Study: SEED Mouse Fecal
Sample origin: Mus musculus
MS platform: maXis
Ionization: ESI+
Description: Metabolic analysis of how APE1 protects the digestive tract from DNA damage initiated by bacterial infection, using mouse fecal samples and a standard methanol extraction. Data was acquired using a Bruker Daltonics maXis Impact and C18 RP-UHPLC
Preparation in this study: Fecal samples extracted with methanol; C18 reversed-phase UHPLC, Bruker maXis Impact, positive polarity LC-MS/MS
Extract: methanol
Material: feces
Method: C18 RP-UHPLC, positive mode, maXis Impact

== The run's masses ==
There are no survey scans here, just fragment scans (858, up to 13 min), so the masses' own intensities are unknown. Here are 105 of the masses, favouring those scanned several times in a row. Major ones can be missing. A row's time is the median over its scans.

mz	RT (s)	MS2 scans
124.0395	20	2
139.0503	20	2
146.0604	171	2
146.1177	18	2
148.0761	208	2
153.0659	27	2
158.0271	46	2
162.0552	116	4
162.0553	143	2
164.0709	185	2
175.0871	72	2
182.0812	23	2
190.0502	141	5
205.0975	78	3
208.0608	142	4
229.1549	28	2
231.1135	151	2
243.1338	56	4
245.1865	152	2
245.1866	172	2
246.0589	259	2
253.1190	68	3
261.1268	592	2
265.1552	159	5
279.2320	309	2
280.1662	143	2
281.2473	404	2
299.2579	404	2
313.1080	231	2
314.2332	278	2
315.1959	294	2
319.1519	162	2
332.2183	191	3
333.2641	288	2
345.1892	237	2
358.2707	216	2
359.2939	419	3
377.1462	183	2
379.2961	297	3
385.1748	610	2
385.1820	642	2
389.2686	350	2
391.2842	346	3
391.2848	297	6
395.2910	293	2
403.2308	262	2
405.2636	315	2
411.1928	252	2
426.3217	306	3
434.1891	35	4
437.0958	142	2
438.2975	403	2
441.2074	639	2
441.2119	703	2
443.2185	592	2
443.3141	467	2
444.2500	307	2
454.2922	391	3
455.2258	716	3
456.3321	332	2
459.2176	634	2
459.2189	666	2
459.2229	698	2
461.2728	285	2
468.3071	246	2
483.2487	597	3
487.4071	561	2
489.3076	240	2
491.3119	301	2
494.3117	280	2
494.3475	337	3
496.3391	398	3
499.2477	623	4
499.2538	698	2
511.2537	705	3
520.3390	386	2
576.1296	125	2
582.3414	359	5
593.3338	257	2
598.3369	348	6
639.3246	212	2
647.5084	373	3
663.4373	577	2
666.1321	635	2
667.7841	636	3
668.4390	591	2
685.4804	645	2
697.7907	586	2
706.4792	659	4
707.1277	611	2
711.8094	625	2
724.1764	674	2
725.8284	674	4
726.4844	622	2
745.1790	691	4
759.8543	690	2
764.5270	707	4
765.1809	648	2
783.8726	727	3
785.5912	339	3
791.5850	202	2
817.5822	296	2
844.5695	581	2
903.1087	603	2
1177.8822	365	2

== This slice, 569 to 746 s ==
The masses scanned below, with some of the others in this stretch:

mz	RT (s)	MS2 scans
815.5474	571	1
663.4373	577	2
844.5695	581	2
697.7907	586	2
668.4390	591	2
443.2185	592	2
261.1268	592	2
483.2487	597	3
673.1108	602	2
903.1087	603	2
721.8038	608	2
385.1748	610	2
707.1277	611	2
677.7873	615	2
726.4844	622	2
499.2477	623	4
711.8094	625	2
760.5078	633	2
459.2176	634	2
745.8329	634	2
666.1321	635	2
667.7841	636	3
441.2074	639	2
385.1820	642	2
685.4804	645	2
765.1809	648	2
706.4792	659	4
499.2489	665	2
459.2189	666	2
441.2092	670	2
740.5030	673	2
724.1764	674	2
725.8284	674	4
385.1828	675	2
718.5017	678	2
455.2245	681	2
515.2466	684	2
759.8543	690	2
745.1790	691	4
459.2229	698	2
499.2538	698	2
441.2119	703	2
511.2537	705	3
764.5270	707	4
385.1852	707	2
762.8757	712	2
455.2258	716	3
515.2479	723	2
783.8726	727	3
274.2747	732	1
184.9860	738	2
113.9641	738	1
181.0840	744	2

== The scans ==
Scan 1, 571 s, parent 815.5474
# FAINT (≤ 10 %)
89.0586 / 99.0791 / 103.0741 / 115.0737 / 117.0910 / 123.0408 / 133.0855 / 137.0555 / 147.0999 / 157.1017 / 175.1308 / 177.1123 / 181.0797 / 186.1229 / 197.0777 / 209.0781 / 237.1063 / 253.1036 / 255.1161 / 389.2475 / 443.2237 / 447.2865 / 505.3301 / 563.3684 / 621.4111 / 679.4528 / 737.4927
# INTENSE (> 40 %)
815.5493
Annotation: By mass alone: 157.1017 C12H13+, 89.0586 C4H9O2+. Often a marker: 89.0586 (polyethylene glycol unit); isomers are possible. No confident formula. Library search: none.

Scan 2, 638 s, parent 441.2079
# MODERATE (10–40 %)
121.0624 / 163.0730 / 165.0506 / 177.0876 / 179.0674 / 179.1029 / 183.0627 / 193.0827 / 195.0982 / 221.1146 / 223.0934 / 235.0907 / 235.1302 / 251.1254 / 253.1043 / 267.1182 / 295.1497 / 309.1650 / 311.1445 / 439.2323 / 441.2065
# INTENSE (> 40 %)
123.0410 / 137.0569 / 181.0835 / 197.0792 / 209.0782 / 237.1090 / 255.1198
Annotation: Tentative composition C20H34NaO9+. A better scan would help confirm this.
Assigned peaks:
121.0624 = C6H10NaO+
137.0569 = C6H10NaO2+
163.0730 = C8H12NaO2+
177.0876 = C9H14NaO2+
179.0674 = C8H12NaO3+
181.0835 = C8H14NaO3+
183.0627 = C7H12NaO4+
193.0827 = C9H14NaO3+
195.0982 = C9H16NaO3+
197.0792 = C8H14NaO4+
209.0782 = C9H14NaO4+
221.1146 = C11H18NaO3+
223.0934 = C10H16NaO4+
235.1302 = C12H20NaO3+
237.1090 = C11H18NaO4+
251.1254 = C12H20NaO4+
253.1043 = C11H18NaO5+
255.1198 = C11H20NaO5+
311.1445 = C14H24NaO6+
441.2065 = C20H34NaO9+ (precursor)

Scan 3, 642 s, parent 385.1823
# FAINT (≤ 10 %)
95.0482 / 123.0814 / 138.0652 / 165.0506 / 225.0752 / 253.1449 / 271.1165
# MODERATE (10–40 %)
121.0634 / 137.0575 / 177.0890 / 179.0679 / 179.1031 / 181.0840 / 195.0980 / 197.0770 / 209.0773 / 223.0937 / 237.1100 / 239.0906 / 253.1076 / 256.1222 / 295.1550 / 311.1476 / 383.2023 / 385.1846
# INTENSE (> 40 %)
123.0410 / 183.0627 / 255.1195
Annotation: Tentative composition C17H30NaO8+.
Assigned peaks:
95.0482 = C6H7O+
121.0634 = C6H10NaO+
123.0814 = C8H11O+
137.0575 = C6H10NaO2+
177.0890 = C9H14NaO2+
179.0679 = C8H12NaO3+
179.1031 = C9H16NaO2+
181.0840 = C8H14NaO3+
183.0627 = C7H12NaO4+
195.0980 = C9H16NaO3+
209.0773 = C9H14NaO4+
223.0937 = C10H16NaO4+
225.0752 = C9H14NaO5+
237.1100 = C11H18NaO4+
239.0906 = C10H16NaO5+
253.1449 = C14H21O4+
255.1195 = C11H20NaO5+
295.1550 = C16H23O5+
385.1846 = C17H30NaO8+ (precursor)

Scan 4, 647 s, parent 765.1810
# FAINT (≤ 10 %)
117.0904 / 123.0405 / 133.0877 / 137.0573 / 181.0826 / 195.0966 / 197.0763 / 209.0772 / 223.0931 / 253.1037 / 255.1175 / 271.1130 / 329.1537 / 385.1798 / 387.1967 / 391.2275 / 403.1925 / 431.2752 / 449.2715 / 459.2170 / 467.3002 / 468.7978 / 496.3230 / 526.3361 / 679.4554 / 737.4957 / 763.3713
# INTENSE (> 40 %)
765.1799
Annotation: Tentative composition C32H38NaO20+. A better scan would help confirm this.

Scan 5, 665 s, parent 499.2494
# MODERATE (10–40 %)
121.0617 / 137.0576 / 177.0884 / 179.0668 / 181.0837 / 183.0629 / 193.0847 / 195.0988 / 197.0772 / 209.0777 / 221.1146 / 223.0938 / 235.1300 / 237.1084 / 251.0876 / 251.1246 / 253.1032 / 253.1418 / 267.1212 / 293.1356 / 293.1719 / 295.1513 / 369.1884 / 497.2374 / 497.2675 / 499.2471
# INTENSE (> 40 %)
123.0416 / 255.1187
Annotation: Tentative composition C23H40NaO10+. A better scan would help confirm this.
Assigned peaks:
121.0617 = C6H10NaO+
137.0576 = C6H10NaO2+
177.0884 = C9H14NaO2+
179.0668 = C8H12NaO3+
181.0837 = C8H14NaO3+
183.0629 = C7H12NaO4+
195.0988 = C9H16NaO3+
197.0772 = C8H14NaO4+
209.0777 = C9H14NaO4+
221.1146 = C11H18NaO3+
223.0938 = C10H16NaO4+
235.1300 = C12H20NaO3+
237.1084 = C11H18NaO4+
251.1246 = C12H20NaO4+
293.1356 = C14H22NaO5+
293.1719 = C15H26NaO4+
295.1513 = C14H24NaO5+
499.2471 = C23H40NaO10+ (precursor)

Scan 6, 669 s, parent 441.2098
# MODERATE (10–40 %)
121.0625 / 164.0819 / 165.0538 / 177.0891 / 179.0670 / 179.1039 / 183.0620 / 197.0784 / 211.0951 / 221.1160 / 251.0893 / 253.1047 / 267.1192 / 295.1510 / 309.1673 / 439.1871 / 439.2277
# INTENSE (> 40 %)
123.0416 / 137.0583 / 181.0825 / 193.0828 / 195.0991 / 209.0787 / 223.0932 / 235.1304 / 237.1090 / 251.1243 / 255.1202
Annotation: Tentative composition C20H34NaO9+. A better scan would help confirm this.
Assigned peaks:
121.0625 = C6H10NaO+
137.0583 = C6H10NaO2+
165.0538 = C9H9O3+
177.0891 = C9H14NaO2+
179.0670 = C8H12NaO3+
179.1039 = C9H16NaO2+
181.0825 = C8H14NaO3+
183.0620 = C7H12NaO4+
193.0828 = C9H14NaO3+
195.0991 = C9H16NaO3+
197.0784 = C8H14NaO4+
209.0787 = C9H14NaO4+
223.0932 = C10H16NaO4+
235.1304 = C12H20NaO3+
237.1090 = C11H18NaO4+
251.0893 = C11H16NaO5+
251.1243 = C12H20NaO4+
253.1047 = C11H18NaO5+
255.1202 = C11H20NaO5+
267.1192 = C12H20NaO5+
295.1510 = C14H24NaO5+
309.1673 = C15H26NaO5+

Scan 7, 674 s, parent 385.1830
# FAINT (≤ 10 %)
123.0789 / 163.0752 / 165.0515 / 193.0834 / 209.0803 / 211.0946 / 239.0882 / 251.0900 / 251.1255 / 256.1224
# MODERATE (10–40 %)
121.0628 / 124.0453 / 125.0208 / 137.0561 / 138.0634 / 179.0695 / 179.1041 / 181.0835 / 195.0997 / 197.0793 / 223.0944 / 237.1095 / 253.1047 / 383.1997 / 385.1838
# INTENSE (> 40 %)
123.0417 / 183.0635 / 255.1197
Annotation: Tentative composition C17H30NaO8+.
Assigned peaks:
121.0628 = C6H10NaO+
123.0789 = C6H12NaO+
125.0208 = C4H6NaO3+
163.0752 = C10H11O2+
165.0515 = C7H10NaO3+
179.0695 = C10H11O3+
179.1041 = C9H16NaO2+
181.0835 = C8H14NaO3+
183.0635 = C7H12NaO4+
193.0834 = C9H14NaO3+
195.0997 = C9H16NaO3+
197.0793 = C8H14NaO4+
209.0803 = C11H13O4+
211.0946 = C9H16NaO4+
223.0944 = C10H16NaO4+
237.1095 = C11H18NaO4+
239.0882 = C10H16NaO5+
251.0900 = C11H16NaO5+
251.1255 = C12H20NaO4+
253.1047 = C11H18NaO5+
255.1197 = C11H20NaO5+
385.1838 = C17H30NaO8+ (precursor)

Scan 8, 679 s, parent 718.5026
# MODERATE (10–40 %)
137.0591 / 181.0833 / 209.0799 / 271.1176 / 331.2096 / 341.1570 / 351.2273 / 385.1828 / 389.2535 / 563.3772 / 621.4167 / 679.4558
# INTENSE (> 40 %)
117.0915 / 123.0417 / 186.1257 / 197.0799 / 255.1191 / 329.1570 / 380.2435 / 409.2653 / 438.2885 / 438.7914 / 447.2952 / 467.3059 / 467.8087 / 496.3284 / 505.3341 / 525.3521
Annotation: By mass alone: 117.0915 C6H13O2+. No confident formula. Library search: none.

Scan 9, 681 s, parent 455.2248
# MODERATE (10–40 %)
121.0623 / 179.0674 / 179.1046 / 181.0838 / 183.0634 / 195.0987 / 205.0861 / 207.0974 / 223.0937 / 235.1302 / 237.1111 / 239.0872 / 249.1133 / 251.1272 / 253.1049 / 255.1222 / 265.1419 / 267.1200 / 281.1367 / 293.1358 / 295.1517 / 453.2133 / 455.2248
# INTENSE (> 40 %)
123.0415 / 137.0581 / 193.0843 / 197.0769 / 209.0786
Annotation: Ion C21H36NaO9+, likely [M+Na]+ of C21H36O9; structure open. A better scan would help confirm this.
Assigned peaks:
121.0623 = C6H10NaO+
137.0581 = C6H10NaO2+
179.0674 = C8H12NaO3+
179.1046 = C9H16NaO2+
181.0838 = C8H14NaO3+
183.0634 = C7H12NaO4+
193.0843 = C9H14NaO3+
195.0987 = C9H16NaO3+
205.0861 = C12H13O3+
209.0786 = C9H14NaO4+
223.0937 = C10H16NaO4+
235.1302 = C12H20NaO3+
249.1133 = C14H17O4+
253.1049 = C11H18NaO5+
267.1200 = C12H20NaO5+
293.1358 = C14H22NaO5+
295.1517 = C14H24NaO5+
455.2248 = C21H36NaO9+ (precursor)

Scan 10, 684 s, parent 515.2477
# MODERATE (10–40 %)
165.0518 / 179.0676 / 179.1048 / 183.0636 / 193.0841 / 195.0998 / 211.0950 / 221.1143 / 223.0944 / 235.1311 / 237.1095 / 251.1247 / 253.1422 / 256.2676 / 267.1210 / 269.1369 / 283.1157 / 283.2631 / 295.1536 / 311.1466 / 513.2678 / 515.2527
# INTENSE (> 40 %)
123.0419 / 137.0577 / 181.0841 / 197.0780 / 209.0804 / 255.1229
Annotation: Tentative composition C21H35N6O9+. The call may need more than this one scan.
Assigned peaks:
179.1048 = C7H11N6+
181.0841 = C6H9N6O+
193.0841 = C7H9N6O+
195.0998 = C7H11N6O+
209.0804 = C11H13O4+
211.0950 = C7H11N6O2+
223.0944 = C8H11N6O2+
235.1311 = C10H15N6O+

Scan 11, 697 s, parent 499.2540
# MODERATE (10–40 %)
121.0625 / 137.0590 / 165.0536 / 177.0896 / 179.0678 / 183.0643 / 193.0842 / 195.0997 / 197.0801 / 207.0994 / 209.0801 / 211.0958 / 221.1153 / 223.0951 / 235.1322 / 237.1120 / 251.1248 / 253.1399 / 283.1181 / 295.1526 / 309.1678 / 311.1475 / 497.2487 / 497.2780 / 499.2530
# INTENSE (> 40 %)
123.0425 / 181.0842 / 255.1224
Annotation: Tentative composition C23H40NaO10+. A better scan would help confirm this.
Assigned peaks:
121.0625 = C6H10NaO+
137.0590 = C8H9O2+
165.0536 = C9H9O3+
177.0896 = C9H14NaO2+
179.0678 = C8H12NaO3+
181.0842 = C8H14NaO3+
193.0842 = C9H14NaO3+
195.0997 = C9H16NaO3+
197.0801 = C10H13O4+
207.0994 = C10H16NaO3+
211.0958 = C11H15O4+
221.1153 = C11H18NaO3+
237.1120 = C13H17O4+
251.1248 = C12H20NaO4+
253.1399 = C12H22NaO4+
283.1181 = C14H19O6+

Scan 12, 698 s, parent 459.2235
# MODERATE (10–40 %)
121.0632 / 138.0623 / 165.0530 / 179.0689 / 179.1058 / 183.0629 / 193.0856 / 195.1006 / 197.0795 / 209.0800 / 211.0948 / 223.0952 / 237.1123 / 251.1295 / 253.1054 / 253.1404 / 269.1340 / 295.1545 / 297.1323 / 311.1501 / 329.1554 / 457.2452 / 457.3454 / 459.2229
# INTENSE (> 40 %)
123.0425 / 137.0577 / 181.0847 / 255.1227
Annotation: Tentative composition C20H36NaO10+. This ion alone may not settle the call.
Assigned peaks:
121.0632 = C6H10NaO+
137.0577 = C6H10NaO2+
165.0530 = C7H10NaO3+
179.0689 = C8H12NaO3+
179.1058 = C11H15O2+
181.0847 = C8H14NaO3+
183.0629 = C7H12NaO4+
193.0856 = C11H13O3+
197.0795 = C8H14NaO4+
211.0948 = C9H16NaO4+
237.1123 = C13H17O4+
251.1295 = C14H19O4+
253.1054 = C11H18NaO5+
253.1404 = C12H22NaO4+
255.1227 = C13H19O5+
297.1323 = C13H22NaO6+
329.1554 = C14H26NaO7+
459.2229 = C20H36NaO10+ (precursor)

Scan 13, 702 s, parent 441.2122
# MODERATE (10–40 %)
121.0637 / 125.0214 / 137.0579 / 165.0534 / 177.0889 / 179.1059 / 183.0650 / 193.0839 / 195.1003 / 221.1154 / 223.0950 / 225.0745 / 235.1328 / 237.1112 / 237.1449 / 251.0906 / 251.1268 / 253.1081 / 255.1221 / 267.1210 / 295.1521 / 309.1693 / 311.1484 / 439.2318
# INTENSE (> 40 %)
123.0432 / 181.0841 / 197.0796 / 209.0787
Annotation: Tentative composition C20H34NaO9+. A better scan would help confirm this.
Assigned peaks:
121.0637 = C8H9O+
125.0214 = C4H6NaO3+
137.0579 = C6H10NaO2+
165.0534 = C7H10NaO3+
177.0889 = C9H14NaO2+
179.1059 = C11H15O2+
181.0841 = C8H14NaO3+
183.0650 = C9H11O4+
193.0839 = C9H14NaO3+
195.1003 = C9H16NaO3+
209.0787 = C9H14NaO4+
221.1154 = C11H18NaO3+
223.0950 = C10H16NaO4+
235.1328 = C14H19O3+
237.1449 = C12H22NaO3+
251.0906 = C11H16NaO5+
253.1081 = C13H17O5+
295.1521 = C14H24NaO5+

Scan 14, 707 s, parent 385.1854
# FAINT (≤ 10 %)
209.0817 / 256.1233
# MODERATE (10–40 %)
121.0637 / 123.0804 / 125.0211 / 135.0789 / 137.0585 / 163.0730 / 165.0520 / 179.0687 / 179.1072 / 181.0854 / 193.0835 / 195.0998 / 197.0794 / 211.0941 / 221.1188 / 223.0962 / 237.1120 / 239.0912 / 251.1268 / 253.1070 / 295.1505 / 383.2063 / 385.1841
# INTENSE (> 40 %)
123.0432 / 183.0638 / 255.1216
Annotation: Tentative composition C17H30NaO8+.
Assigned peaks:
123.0804 = C8H11O+
125.0211 = C4H6NaO3+
135.0789 = C7H12NaO+
137.0585 = C6H10NaO2+
163.0730 = C8H12NaO2+
165.0520 = C7H10NaO3+
179.0687 = C8H12NaO3+
179.1072 = C11H15O2+
181.0854 = C10H13O3+
183.0638 = C7H12NaO4+
193.0835 = C9H14NaO3+
195.0998 = C9H16NaO3+
197.0794 = C8H14NaO4+
209.0817 = C11H13O4+
211.0941 = C9H16NaO4+
295.1505 = C14H24NaO5+
385.1841 = C17H30NaO8+ (precursor)

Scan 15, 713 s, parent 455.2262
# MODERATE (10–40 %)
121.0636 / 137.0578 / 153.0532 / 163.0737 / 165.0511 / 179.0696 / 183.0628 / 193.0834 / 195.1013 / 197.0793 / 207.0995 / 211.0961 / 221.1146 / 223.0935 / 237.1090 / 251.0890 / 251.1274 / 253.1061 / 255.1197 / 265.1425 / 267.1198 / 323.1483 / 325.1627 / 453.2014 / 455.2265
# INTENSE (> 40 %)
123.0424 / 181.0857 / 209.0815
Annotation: Ion C21H36NaO9+, likely [M+Na]+ of C21H36O9; structure open. A better scan would help confirm this.
Assigned peaks:
121.0636 = C6H10NaO+
137.0578 = C6H10NaO2+
153.0532 = C6H10NaO3+
163.0737 = C8H12NaO2+
179.0696 = C10H11O3+
181.0857 = C10H13O3+
183.0628 = C7H12NaO4+
193.0834 = C9H14NaO3+
195.1013 = C11H15O3+
197.0793 = C8H14NaO4+
207.0995 = C10H16NaO3+
209.0815 = C11H13O4+
211.0961 = C11H15O4+
221.1146 = C11H18NaO3+
223.0935 = C10H16NaO4+
237.1090 = C11H18NaO4+
251.0890 = C11H16NaO5+
255.1197 = C11H20NaO5+
267.1198 = C12H20NaO5+
323.1483 = C15H24NaO6+
455.2265 = C21H36NaO9+ (precursor)

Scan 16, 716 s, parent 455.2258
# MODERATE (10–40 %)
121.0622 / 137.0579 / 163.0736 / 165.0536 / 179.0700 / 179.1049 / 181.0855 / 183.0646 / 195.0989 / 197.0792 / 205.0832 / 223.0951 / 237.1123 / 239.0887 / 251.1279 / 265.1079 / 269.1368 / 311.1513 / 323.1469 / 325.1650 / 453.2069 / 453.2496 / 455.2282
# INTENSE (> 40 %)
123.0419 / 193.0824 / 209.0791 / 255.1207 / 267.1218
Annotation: Ion C21H36NaO9+, likely [M+Na]+ of C21H36O9; structure open.
Assigned peaks:
121.0622 = C6H10NaO+
137.0579 = C6H10NaO2+
163.0736 = C8H12NaO2+
165.0536 = C9H9O3+
179.0700 = C10H11O3+
179.1049 = C9H16NaO2+
181.0855 = C10H13O3+
183.0646 = C9H11O4+
193.0824 = C9H14NaO3+
195.0989 = C9H16NaO3+
197.0792 = C8H14NaO4+
205.0832 = C10H14NaO3+
209.0791 = C9H14NaO4+
237.1123 = C13H17O4+
239.0887 = C10H16NaO5+
251.1279 = C14H19O4+
255.1207 = C11H20NaO5+
311.1513 = C16H23O6+
323.1469 = C15H24NaO6+
325.1650 = C17H25O6+
455.2282 = C21H36NaO9+ (precursor)

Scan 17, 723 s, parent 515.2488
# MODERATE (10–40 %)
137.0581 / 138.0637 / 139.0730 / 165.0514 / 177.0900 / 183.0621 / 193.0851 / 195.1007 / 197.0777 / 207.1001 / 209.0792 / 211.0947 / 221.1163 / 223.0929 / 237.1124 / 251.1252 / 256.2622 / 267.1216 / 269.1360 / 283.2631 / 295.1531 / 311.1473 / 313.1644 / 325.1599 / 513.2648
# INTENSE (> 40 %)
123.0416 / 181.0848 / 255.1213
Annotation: Tentative composition C21H35N6O9+. The call may need more than this one scan.
Assigned peaks:
193.0851 = C11H13O3+
207.1001 = C8H11N6O+
209.0792 = C7H9N6O2+
211.0947 = C7H11N6O2+

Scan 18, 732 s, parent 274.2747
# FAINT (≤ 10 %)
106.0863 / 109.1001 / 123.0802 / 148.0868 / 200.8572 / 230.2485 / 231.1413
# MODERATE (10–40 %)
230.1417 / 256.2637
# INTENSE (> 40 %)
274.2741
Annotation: The ion is C16H36NO2+.

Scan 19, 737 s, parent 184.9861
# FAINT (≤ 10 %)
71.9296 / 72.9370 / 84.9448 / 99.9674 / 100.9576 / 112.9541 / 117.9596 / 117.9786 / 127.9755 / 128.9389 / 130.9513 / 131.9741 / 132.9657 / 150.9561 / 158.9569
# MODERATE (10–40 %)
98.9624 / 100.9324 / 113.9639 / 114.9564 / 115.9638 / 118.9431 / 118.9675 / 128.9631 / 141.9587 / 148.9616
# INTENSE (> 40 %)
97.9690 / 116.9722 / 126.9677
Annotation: Reads as inorganic or metal-containing ion.

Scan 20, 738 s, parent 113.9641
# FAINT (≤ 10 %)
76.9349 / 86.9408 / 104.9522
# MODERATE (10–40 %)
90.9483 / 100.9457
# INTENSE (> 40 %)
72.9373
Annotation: Reads as inorganic or metal-containing ion.

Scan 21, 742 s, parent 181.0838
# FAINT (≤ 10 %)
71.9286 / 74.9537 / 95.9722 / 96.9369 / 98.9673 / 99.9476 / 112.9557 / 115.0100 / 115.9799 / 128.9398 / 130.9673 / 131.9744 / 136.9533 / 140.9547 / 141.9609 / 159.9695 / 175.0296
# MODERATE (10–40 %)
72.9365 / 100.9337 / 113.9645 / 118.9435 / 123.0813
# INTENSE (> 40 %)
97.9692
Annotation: Reads as inorganic or metal-containing ion.

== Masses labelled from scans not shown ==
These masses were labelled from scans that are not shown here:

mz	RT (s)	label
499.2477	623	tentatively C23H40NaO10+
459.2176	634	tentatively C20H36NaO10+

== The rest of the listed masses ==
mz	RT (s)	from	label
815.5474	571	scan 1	unlabelled
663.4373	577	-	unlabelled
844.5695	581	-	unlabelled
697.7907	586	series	likely an ethoxylated polymer, one of a series with steps of C2H4O
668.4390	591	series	likely an ethoxylated polymer, one of a series with steps of C2H4O
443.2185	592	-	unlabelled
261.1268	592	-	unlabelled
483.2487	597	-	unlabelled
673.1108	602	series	likely an ethoxylated polymer, one of a series with steps of C2H4O
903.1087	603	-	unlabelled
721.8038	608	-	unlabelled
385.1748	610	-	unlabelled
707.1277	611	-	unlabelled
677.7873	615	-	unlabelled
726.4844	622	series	likely an ethoxylated polymer, one of a series with steps of C2H4O
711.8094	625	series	likely an ethoxylated polymer, one of a series with steps of C2H4O
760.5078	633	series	likely an ethoxylated polymer, one of a series with steps of C2H4O
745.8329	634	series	likely an ethoxylated polymer, one of a series with steps of C2H4O
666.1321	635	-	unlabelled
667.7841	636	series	likely an ethoxylated polymer, one of a series with steps of C2H4O
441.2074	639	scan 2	tentatively C20H34NaO9+
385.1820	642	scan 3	tentatively C17H30NaO8+
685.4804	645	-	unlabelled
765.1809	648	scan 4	tentatively C32H38NaO20+, in a PEG-type series, so probably a contaminant
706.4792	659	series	likely an ethoxylated polymer, one of a series with steps of C2H4O
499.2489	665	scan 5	tentatively C23H40NaO10+
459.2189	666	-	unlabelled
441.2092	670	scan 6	tentatively C20H34NaO9+
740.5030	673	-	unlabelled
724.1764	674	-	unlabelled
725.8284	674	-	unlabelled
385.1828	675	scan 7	tentatively C17H30NaO8+
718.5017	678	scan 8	unlabelled
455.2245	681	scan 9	probably C21H36O9 [M+Na]+
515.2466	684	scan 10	tentatively C21H35N6O9+
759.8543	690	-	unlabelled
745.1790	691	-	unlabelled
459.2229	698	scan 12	tentatively C20H36NaO10+
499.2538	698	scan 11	tentatively C23H40NaO10+
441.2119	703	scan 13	tentatively C20H34NaO9+
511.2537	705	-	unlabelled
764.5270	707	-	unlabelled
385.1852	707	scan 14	tentatively C17H30NaO8+
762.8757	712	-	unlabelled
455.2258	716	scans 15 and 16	probably C21H36O9 [M+Na]+
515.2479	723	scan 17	tentatively C21H35N6O9+
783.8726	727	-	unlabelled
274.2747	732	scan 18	probably C16H36NO2+
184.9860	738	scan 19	probably an inorganic or metal-containing ion
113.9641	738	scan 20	probably an inorganic or metal-containing ion
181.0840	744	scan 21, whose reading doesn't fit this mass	unlabelled